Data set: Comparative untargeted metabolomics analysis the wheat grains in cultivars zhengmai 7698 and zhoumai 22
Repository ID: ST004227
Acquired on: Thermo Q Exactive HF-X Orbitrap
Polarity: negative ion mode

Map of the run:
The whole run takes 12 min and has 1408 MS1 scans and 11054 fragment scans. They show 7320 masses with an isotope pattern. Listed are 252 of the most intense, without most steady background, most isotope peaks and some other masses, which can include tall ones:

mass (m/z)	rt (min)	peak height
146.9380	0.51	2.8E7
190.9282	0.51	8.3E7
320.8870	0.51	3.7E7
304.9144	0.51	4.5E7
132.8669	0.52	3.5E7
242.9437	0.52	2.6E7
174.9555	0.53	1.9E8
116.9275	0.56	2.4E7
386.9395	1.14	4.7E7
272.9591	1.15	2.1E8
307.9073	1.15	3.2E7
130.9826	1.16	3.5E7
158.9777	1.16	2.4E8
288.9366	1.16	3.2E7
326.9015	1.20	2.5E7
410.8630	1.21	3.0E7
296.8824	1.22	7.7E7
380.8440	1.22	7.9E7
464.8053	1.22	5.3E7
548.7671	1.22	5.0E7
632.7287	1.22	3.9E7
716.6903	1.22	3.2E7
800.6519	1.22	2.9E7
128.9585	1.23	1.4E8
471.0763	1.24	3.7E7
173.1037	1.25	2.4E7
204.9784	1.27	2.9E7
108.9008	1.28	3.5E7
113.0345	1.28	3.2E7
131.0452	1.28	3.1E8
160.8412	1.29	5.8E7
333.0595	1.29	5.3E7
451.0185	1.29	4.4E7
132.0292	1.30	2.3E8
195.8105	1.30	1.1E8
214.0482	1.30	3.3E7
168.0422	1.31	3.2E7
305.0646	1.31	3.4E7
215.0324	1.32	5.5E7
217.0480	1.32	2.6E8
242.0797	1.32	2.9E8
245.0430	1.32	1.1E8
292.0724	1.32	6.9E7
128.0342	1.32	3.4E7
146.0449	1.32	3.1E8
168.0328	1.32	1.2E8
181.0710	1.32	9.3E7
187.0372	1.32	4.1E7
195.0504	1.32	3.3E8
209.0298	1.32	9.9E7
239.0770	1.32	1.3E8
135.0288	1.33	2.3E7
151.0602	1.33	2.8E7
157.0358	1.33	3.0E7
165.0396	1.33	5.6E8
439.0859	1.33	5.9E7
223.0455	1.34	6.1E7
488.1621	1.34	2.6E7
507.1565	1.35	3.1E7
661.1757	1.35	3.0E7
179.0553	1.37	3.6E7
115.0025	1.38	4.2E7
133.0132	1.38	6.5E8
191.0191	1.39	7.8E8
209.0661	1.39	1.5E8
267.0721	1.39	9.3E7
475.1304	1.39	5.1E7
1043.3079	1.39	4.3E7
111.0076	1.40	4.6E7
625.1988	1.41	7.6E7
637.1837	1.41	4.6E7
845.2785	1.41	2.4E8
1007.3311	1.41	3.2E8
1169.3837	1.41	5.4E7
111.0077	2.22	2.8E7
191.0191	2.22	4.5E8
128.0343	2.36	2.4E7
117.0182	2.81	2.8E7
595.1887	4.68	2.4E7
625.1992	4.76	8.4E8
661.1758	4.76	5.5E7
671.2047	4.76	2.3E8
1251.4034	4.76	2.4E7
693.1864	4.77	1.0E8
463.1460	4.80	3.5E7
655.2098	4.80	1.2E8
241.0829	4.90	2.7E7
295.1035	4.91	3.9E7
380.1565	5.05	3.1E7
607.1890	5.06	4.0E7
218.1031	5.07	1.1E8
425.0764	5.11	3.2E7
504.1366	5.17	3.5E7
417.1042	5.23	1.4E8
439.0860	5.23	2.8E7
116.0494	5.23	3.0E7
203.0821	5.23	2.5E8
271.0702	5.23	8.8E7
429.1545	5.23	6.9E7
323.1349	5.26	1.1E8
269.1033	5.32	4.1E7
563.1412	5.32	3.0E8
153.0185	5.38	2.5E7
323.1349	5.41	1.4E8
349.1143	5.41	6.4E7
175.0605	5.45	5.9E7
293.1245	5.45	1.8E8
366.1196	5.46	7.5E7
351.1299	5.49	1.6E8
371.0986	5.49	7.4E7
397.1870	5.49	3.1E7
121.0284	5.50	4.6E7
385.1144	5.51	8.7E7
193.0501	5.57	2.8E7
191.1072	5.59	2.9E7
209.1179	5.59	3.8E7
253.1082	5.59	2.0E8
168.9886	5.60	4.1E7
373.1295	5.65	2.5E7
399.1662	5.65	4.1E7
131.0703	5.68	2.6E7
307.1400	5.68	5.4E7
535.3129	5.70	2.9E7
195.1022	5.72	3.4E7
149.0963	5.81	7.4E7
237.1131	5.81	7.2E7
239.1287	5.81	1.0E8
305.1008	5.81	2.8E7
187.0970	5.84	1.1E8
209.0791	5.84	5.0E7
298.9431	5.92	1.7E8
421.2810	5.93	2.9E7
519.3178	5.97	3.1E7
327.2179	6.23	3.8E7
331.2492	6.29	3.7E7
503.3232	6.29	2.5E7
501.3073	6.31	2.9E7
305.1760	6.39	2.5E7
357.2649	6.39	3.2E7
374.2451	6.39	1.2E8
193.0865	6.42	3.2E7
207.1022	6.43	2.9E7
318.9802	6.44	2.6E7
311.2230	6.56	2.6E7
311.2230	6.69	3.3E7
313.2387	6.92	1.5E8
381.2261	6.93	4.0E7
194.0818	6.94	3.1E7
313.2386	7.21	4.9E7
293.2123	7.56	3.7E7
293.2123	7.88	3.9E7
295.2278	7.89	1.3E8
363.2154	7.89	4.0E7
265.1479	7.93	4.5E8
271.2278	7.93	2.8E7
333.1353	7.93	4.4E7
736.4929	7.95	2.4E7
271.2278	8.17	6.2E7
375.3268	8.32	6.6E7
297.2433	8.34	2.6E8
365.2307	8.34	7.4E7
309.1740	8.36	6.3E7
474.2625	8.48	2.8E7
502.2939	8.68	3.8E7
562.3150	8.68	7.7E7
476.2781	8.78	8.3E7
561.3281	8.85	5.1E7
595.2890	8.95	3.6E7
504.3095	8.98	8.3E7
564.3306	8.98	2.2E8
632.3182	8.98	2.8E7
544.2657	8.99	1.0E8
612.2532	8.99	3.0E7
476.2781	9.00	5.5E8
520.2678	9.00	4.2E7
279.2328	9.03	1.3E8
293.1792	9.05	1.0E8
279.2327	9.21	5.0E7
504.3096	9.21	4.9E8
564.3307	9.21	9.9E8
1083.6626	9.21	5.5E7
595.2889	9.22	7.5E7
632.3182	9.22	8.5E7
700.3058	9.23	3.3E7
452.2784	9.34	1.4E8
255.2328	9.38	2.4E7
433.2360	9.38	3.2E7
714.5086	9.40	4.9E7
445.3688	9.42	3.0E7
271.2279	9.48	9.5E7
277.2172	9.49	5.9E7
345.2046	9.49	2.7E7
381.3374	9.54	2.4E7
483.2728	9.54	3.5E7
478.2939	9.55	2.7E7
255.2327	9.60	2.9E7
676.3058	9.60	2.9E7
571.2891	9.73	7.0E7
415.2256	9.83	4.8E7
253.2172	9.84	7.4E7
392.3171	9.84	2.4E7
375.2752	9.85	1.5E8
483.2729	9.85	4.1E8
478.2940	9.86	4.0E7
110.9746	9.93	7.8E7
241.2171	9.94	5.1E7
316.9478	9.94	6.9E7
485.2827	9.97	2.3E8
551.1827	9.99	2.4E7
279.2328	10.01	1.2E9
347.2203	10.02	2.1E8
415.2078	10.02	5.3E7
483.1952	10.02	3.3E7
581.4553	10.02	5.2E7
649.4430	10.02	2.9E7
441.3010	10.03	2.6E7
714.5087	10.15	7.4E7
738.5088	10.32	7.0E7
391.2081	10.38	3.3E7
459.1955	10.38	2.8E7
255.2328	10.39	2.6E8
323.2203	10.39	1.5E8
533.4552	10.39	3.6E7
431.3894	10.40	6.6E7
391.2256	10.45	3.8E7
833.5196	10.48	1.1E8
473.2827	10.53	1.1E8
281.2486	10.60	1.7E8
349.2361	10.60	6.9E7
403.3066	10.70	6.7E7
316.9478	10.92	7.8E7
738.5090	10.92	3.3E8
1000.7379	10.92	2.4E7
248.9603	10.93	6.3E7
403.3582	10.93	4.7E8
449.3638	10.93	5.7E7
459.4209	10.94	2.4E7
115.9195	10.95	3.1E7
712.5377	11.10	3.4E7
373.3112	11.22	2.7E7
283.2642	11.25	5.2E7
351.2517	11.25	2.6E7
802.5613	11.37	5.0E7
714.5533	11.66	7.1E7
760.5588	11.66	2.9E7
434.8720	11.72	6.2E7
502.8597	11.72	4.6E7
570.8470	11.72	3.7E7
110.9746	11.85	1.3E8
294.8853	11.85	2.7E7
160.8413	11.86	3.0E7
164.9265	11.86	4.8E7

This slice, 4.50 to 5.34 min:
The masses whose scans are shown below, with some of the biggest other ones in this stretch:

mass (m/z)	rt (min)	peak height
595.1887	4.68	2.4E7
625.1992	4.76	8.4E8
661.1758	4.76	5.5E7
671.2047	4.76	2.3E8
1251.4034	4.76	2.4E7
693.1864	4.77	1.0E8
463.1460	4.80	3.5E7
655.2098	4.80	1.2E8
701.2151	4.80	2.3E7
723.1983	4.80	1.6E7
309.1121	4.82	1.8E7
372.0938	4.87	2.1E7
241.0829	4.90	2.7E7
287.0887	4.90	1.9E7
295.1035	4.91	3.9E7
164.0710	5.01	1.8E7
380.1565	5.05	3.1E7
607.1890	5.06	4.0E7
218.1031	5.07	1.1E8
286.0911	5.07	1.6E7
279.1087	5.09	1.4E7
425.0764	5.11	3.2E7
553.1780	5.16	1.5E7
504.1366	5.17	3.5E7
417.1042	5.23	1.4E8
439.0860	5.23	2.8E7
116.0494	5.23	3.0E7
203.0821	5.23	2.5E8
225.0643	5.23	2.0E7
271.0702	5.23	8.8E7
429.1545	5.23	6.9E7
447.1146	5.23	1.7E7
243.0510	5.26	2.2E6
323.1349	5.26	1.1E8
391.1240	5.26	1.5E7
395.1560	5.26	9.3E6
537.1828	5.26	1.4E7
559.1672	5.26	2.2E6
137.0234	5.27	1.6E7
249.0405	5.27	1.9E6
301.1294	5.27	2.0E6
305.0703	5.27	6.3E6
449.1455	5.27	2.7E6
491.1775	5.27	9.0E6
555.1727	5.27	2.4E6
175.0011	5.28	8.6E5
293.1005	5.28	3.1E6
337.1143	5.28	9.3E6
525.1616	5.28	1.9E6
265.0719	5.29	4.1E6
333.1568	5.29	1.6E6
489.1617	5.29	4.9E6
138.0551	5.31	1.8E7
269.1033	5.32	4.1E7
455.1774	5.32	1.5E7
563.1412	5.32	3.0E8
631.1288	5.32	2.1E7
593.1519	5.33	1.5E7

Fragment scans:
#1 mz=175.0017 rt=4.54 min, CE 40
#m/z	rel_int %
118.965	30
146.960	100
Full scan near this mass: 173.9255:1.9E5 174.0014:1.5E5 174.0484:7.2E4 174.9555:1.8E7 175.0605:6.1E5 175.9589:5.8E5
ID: Reads as inorganic or metal-containing ion. (p = 0.80) The spectrum may be mixed.

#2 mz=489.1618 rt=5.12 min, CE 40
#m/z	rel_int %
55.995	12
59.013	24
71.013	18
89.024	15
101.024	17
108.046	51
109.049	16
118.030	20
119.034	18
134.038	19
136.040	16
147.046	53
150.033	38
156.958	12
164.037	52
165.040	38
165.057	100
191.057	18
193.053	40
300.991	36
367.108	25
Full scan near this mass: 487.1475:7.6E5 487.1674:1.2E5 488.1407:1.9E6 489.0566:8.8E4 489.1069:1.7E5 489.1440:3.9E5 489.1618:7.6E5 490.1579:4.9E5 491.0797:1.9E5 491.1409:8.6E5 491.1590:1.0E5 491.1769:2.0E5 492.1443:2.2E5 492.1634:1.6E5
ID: Unknown.

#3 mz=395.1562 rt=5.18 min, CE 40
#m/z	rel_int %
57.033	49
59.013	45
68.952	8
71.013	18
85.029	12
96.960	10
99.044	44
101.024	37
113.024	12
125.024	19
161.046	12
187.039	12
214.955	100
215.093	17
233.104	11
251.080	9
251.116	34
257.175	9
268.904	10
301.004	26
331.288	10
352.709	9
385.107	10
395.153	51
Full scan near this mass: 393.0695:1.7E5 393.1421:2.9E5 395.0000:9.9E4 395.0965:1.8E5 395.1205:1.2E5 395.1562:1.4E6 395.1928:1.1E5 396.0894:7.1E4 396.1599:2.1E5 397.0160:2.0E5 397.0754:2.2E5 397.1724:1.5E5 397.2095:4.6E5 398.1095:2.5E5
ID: Ion formula probably C16H27O11-. (p = 0.81).
Assigned peaks:
  m/z 57.033 C3H5O-
  m/z 59.013 C2H3O2-
  m/z 71.013 C3H3O2-
  m/z 85.029 C4H5O2-
  m/z 99.044 C5H7O2-
  m/z 101.024 C4H5O3-
  m/z 113.024 C5H5O3-
  m/z 125.024 C6H5O3-
  m/z 187.039 C11H7O3-
  m/z 395.153 C16H27O11- (precursor)

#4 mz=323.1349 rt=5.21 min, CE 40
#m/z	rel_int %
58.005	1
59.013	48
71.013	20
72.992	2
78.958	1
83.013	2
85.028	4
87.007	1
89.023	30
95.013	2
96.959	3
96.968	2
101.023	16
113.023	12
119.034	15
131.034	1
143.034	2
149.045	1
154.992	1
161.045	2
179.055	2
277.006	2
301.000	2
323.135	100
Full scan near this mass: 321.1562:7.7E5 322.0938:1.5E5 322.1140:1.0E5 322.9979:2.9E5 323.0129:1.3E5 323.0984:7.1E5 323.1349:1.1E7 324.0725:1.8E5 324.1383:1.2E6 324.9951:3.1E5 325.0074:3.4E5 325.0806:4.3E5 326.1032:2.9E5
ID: Not annotated.

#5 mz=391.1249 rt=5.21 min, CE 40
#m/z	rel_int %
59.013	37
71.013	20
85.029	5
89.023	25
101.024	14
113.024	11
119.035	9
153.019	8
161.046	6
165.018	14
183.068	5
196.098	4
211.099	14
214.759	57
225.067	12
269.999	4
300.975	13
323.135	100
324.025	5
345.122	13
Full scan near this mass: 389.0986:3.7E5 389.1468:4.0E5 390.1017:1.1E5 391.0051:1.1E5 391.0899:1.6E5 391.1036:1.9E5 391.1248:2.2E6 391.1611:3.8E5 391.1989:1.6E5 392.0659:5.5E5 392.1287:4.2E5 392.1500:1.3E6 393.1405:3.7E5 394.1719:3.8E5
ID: Ion formula C16H23O11-; adduct and structure open.

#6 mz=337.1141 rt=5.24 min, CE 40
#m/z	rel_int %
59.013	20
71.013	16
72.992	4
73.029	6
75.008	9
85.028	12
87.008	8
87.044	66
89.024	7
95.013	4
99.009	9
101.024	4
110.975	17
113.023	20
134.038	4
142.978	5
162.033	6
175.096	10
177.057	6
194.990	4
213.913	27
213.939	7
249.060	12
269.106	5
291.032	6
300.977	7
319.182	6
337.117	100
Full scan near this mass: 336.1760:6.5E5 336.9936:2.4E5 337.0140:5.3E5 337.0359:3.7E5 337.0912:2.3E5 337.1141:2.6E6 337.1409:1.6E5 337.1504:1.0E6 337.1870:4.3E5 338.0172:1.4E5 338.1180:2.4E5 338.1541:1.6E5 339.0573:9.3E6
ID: No annotation. The spectrum may be mixed.

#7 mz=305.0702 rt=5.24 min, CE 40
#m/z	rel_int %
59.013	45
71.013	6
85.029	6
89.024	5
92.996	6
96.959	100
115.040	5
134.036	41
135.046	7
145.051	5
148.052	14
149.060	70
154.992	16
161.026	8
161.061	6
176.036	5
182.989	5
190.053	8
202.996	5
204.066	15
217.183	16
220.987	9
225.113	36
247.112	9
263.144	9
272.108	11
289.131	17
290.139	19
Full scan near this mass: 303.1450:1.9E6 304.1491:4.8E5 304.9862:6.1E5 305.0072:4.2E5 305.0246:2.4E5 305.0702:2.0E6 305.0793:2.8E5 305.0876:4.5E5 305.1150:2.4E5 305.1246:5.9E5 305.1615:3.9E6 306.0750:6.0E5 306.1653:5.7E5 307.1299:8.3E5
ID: No annotation. The spectrum may be mixed.

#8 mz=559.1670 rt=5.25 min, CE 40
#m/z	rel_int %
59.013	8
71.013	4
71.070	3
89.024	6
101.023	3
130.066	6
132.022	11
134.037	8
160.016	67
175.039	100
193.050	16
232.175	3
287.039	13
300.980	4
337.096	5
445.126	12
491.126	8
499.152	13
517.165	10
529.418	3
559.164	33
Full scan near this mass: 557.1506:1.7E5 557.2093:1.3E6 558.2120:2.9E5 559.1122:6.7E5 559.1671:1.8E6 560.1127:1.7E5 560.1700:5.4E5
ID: C24H31O15-; most likely C24H32O15 as [M-H]-. No structure assigned. (p = 0.99). Class: Cinnamic acids and derivatives.
Assigned peaks:
  m/z 59.013 C2H3O2-
  m/z 71.013 C3H3O2-
  m/z 89.024 C3H5O3-
  m/z 175.039 C10H7O3-
  m/z 193.050 C10H9O4-
  m/z 287.039 C11H11O9-
  m/z 337.096 C9H21O13-
  m/z 559.164 C24H31O15- (precursor)

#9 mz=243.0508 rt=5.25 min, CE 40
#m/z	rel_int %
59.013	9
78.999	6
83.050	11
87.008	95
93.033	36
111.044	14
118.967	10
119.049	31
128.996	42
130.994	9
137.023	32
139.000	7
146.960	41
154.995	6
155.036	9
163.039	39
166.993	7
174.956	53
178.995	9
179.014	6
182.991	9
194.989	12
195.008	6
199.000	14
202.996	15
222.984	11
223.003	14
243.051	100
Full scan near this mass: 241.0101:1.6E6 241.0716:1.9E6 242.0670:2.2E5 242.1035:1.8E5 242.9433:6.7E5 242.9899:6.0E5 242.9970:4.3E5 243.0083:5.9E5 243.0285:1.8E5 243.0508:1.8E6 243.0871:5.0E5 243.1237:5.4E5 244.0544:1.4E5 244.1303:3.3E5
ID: Unassigned. The spectrum may be mixed.

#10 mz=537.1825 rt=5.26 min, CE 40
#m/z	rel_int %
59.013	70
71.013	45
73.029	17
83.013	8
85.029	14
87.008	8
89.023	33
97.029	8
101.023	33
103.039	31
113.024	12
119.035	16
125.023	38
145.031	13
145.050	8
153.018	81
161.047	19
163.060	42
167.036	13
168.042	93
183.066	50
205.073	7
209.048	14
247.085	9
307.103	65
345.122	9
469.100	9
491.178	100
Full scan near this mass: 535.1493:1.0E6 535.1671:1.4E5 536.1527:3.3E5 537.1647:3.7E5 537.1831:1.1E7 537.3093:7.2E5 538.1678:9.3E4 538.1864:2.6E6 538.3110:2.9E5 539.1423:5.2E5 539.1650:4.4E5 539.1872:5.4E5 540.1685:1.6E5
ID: Ion formula C22H33O15-; adduct and structure open. (p = 1.00). Class: Organooxygen compounds.
Assigned peaks:
  m/z 59.013 C2H3O2-
  m/z 71.013 C3H3O2-
  m/z 73.029 C3H5O2-
  m/z 83.013 C4H3O2-
  m/z 85.029 C4H5O2-
  m/z 87.008 C3H3O3-
  m/z 89.023 C3H5O3-
  m/z 97.029 C5H5O2-
  m/z 101.023 C4H5O3-
  m/z 103.039 C4H7O3-
  m/z 113.024 C5H5O3-
  m/z 119.035 C4H7O4-
  m/z 125.023 C6H5O3-
  m/z 145.050 C6H9O4-
  m/z 153.018 C7H5O4-
  m/z 163.060 C6H11O5-
  m/z 168.042 C8H8O4-•
  m/z 183.066 C9H11O4-

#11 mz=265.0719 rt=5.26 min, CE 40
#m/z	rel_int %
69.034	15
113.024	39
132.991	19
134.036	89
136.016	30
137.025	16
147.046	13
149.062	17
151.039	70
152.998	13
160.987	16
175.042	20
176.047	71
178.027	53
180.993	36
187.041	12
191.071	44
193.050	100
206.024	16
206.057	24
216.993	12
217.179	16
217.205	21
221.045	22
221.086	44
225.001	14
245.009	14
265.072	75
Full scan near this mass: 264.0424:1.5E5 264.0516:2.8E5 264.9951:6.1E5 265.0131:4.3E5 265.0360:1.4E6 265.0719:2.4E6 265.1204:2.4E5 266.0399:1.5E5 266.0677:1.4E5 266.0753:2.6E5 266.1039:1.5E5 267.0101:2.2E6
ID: Losses from the precursor: C2H2O3 to 191.071. Formula candidates: C13H13O6- 0.94. If right, neutral C13H14O6, [M-H]-. Under C13H13O6-: peaks explained: 221.045 C11H9O5-, 193.050 C10H9O4-, 191.071 C11H11O3-, 151.039 C8H7O3-, 113.024 C5H5O3-, 69.034 C4H5O-. The spectrum may be mixed.

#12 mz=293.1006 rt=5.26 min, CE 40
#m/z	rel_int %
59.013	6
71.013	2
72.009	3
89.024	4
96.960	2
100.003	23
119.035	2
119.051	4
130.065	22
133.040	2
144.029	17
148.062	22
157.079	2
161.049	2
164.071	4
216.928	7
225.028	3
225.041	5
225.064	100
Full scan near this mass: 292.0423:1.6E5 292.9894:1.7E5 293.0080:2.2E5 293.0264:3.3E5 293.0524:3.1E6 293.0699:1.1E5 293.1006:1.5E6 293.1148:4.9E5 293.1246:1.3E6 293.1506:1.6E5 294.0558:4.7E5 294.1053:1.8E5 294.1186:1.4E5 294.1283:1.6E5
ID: Ion formula probably C11H13N6O4-. The spectrum may be mixed.

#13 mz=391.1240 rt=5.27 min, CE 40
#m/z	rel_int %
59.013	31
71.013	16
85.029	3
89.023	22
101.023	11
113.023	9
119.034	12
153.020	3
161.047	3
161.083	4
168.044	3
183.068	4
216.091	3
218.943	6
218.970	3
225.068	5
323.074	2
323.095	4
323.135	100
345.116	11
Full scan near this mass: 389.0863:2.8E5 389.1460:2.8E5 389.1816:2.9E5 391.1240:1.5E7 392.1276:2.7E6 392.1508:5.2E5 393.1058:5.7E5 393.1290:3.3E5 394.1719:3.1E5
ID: Ion formula probably C14H24NaO11-. Another ion of the same compound would help confirm this.

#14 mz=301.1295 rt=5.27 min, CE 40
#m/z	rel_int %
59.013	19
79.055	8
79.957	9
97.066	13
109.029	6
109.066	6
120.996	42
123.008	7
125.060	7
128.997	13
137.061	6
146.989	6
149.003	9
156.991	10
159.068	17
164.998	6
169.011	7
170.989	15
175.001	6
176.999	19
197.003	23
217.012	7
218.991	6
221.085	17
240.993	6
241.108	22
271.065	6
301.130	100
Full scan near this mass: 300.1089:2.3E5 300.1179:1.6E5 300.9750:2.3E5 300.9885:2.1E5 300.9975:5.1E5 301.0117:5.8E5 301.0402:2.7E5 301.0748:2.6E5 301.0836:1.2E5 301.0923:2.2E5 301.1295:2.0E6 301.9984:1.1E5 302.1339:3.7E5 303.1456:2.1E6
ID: Losses from the precursor: C2H4O2 to 241.108. The spectrum may be mixed.

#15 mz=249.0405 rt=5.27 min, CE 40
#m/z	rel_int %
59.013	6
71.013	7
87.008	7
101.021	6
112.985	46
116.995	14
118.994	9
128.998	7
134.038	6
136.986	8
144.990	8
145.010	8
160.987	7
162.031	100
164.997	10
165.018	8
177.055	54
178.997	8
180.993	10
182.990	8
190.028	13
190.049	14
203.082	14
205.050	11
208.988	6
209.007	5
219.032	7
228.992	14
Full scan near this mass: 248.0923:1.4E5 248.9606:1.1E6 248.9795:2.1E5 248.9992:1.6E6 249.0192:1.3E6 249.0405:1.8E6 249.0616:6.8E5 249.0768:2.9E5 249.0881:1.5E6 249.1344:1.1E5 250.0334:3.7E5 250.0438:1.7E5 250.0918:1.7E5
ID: C12H9O6-; most likely C12H10O6 as [M-H]-. No structure assigned. (p = 0.98).
Assigned peaks:
  m/z 59.013 C2H3O2-
  m/z 71.013 C3H3O2-
  m/z 87.008 C3H3O3-
  m/z 162.031 C9H6O3-•
  m/z 165.018 C8H5O4- (C4H4O2 lost)
  m/z 177.055 C10H9O3- (C2O3 lost)
  m/z 205.050 C11H9O4- (CO2 lost)

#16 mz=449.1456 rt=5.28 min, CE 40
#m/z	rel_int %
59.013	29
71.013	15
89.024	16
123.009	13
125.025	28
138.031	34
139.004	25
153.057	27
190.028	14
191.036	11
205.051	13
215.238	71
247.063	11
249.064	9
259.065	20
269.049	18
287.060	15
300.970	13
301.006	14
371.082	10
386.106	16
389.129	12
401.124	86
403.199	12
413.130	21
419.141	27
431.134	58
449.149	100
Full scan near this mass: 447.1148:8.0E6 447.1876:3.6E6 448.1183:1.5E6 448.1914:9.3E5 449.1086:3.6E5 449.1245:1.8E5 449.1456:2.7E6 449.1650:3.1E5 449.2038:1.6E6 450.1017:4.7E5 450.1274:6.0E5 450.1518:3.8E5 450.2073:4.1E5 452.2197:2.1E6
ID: Unknown.

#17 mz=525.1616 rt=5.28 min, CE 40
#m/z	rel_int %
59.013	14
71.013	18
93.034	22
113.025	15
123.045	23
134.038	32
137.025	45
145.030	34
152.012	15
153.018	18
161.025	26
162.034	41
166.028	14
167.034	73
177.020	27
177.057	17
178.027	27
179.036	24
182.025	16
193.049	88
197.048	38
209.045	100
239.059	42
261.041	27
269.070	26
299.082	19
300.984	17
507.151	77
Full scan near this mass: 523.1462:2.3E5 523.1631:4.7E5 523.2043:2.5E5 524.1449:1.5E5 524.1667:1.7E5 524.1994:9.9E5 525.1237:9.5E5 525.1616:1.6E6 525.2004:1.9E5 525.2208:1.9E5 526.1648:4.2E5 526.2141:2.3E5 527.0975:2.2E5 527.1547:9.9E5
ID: Unknown.

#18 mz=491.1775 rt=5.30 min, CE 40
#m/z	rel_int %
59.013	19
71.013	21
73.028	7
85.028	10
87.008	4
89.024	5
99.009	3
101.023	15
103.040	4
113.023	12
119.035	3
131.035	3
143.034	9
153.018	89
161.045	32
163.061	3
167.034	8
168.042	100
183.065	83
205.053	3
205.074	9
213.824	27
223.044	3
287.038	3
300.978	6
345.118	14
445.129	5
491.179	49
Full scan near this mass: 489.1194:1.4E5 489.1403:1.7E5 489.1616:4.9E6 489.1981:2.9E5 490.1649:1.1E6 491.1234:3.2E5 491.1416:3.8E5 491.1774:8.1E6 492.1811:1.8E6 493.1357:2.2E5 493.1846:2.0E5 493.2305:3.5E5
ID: Ion formula C21H31O13-; adduct and structure open. (p = 1.00).
Assigned peaks:
  m/z 59.013 C2H3O2-
  m/z 71.013 C3H3O2-
  m/z 73.028 C3H5O2-
  m/z 85.028 C4H5O2-
  m/z 87.008 C3H3O3-
  m/z 89.024 C3H5O3-
  m/z 101.023 C4H5O3-
  m/z 113.023 C5H5O3-
  m/z 143.034 C6H7O4-
  m/z 153.018 C7H5O4-
  m/z 161.045 C6H9O5-
  m/z 167.034 C8H7O4-
  m/z 168.042 C8H8O4-•
  m/z 183.065 C9H11O4-
  m/z 345.118 C15H21O9-
  m/z 491.179 C21H31O13- (precursor)

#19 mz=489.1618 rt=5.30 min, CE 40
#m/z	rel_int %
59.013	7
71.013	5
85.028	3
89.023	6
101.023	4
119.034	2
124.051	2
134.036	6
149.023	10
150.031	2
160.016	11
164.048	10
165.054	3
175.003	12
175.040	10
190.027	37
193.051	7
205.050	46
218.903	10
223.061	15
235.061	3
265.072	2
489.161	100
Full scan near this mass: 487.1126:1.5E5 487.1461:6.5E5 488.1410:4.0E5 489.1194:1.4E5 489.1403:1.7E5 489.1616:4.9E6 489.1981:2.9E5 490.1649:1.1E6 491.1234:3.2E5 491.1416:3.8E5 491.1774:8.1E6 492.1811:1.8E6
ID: Not annotated.

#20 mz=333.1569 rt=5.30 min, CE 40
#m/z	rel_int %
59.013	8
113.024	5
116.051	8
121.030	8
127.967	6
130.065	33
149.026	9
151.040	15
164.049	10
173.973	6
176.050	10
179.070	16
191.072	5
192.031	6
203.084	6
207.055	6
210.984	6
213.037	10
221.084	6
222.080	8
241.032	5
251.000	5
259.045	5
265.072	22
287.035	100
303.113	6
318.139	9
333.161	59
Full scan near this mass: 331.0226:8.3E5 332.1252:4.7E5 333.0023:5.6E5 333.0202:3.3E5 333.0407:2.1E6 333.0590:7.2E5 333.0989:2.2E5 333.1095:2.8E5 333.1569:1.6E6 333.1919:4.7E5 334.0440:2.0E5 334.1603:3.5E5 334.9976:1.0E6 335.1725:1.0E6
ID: Unassigned. The spectrum may be mixed.

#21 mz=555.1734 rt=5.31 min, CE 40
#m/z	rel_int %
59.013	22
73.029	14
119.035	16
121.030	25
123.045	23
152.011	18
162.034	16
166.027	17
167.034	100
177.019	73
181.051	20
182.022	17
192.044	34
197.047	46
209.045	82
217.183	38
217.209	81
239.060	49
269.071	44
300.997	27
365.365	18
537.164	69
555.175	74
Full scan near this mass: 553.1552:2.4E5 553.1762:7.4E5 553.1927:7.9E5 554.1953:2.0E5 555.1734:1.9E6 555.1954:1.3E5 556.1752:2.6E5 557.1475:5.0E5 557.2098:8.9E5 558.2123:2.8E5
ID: Unassigned.

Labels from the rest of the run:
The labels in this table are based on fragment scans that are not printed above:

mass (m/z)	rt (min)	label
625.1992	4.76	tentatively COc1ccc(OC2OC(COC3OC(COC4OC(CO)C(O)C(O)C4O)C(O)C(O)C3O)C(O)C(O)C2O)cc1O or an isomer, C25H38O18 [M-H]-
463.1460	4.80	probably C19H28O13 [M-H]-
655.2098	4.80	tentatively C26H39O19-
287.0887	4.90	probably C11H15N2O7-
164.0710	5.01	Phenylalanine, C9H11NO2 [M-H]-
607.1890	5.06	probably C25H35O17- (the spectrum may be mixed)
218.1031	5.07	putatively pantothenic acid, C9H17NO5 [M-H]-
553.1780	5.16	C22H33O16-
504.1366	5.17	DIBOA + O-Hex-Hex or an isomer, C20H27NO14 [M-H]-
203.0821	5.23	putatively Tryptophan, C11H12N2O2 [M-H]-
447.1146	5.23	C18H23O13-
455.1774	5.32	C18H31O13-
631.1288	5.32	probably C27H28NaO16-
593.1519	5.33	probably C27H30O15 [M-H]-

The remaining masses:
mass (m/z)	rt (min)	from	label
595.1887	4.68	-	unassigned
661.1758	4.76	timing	probably [M+Cl]- of the molecule that gives 625.1992 (C25H38O18)
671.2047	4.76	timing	probably [M+HCOO]- of the molecule that gives 625.1992 (C25H38O18)
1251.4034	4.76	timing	probably [2M-H]- of the molecule that gives 625.1992 (C25H38O18)
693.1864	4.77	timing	probably [M-H+HCOONa]- of the molecule that gives 625.1992 (C25H38O18)
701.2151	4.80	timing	probably [M+HCOO]- of the molecule that gives 655.2098 (tentatively C26H40O19)
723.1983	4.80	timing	probably [M-H+HCOONa]- of the molecule that gives 655.2098 (tentatively C26H40O19)
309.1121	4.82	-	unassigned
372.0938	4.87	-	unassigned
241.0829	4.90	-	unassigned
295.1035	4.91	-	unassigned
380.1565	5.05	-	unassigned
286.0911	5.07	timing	probably [M-H+HCOONa]- of the molecule that gives 218.1031 (putatively pantothenic acid)
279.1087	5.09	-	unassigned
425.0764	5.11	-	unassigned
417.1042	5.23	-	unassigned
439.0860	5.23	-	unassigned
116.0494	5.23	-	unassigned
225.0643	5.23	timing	probably [M+Na-2H]- of the molecule that gives 203.0821 (putatively Tryptophan)
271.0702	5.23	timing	probably [M-H+HCOONa]- of the molecule that gives 203.0821 (putatively Tryptophan)
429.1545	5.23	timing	probably [2M+Na-2H]- of the molecule that gives 203.0821 (putatively Tryptophan)
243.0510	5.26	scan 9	unassigned
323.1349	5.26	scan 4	unassigned
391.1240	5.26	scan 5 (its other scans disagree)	probably C16H23O11-
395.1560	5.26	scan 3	tentatively C16H27O11-
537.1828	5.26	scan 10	C22H33O15-
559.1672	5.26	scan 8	probably C24H32O15 [M-H]-
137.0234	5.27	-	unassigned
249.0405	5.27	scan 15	probably C12H10O6 [M-H]-
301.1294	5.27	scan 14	unassigned
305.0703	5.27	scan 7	unassigned
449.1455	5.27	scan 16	unassigned
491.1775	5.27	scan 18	C21H31O13-
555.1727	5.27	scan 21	unassigned
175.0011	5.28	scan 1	probably an inorganic or metal-containing ion
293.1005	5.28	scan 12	tentatively C11H13N6O4- (the spectrum may be mixed)
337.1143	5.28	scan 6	unassigned
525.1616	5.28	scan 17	unassigned
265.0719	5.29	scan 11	unassigned
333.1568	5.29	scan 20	unassigned
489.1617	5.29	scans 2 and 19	unassigned
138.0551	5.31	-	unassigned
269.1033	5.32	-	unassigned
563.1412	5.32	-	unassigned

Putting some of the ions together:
- At 4.76 min, 5 masses probably come from one molecule, tentatively COc1ccc(OC2OC(COC3OC(COC4OC(CO)C(O)C(O)C4O)C(O)C(O)C3O)C(O)C(O)C2O)cc1O or an isomer (C25H38O18): 625.1992 [M-H]-, 671.2047 [M+HCOO]-, 661.1758 [M+Cl]-, 693.1864 [M-H+HCOONa]- and 1251.4034 [2M-H]-.
- At 4.80 min, 3 masses probably come from one molecule, C26H40O19: 655.2098 [M-H]-, 701.2151 [M+HCOO]- and 723.1983 [M-H+HCOONa]-.
- At 5.07 min, 2 masses probably come from one molecule, putatively pantothenic acid (C9H17NO5): 218.1031 [M-H]- and 286.0911 [M-H+HCOONa]-.
- At 5.23 min, 4 masses probably come from one molecule, putatively Tryptophan (C11H12N2O2): 203.0821 [M-H]-, 225.0643 [M+Na-2H]-, 271.0702 [M-H+HCOONa]- and 429.1545 [2M+Na-2H]-.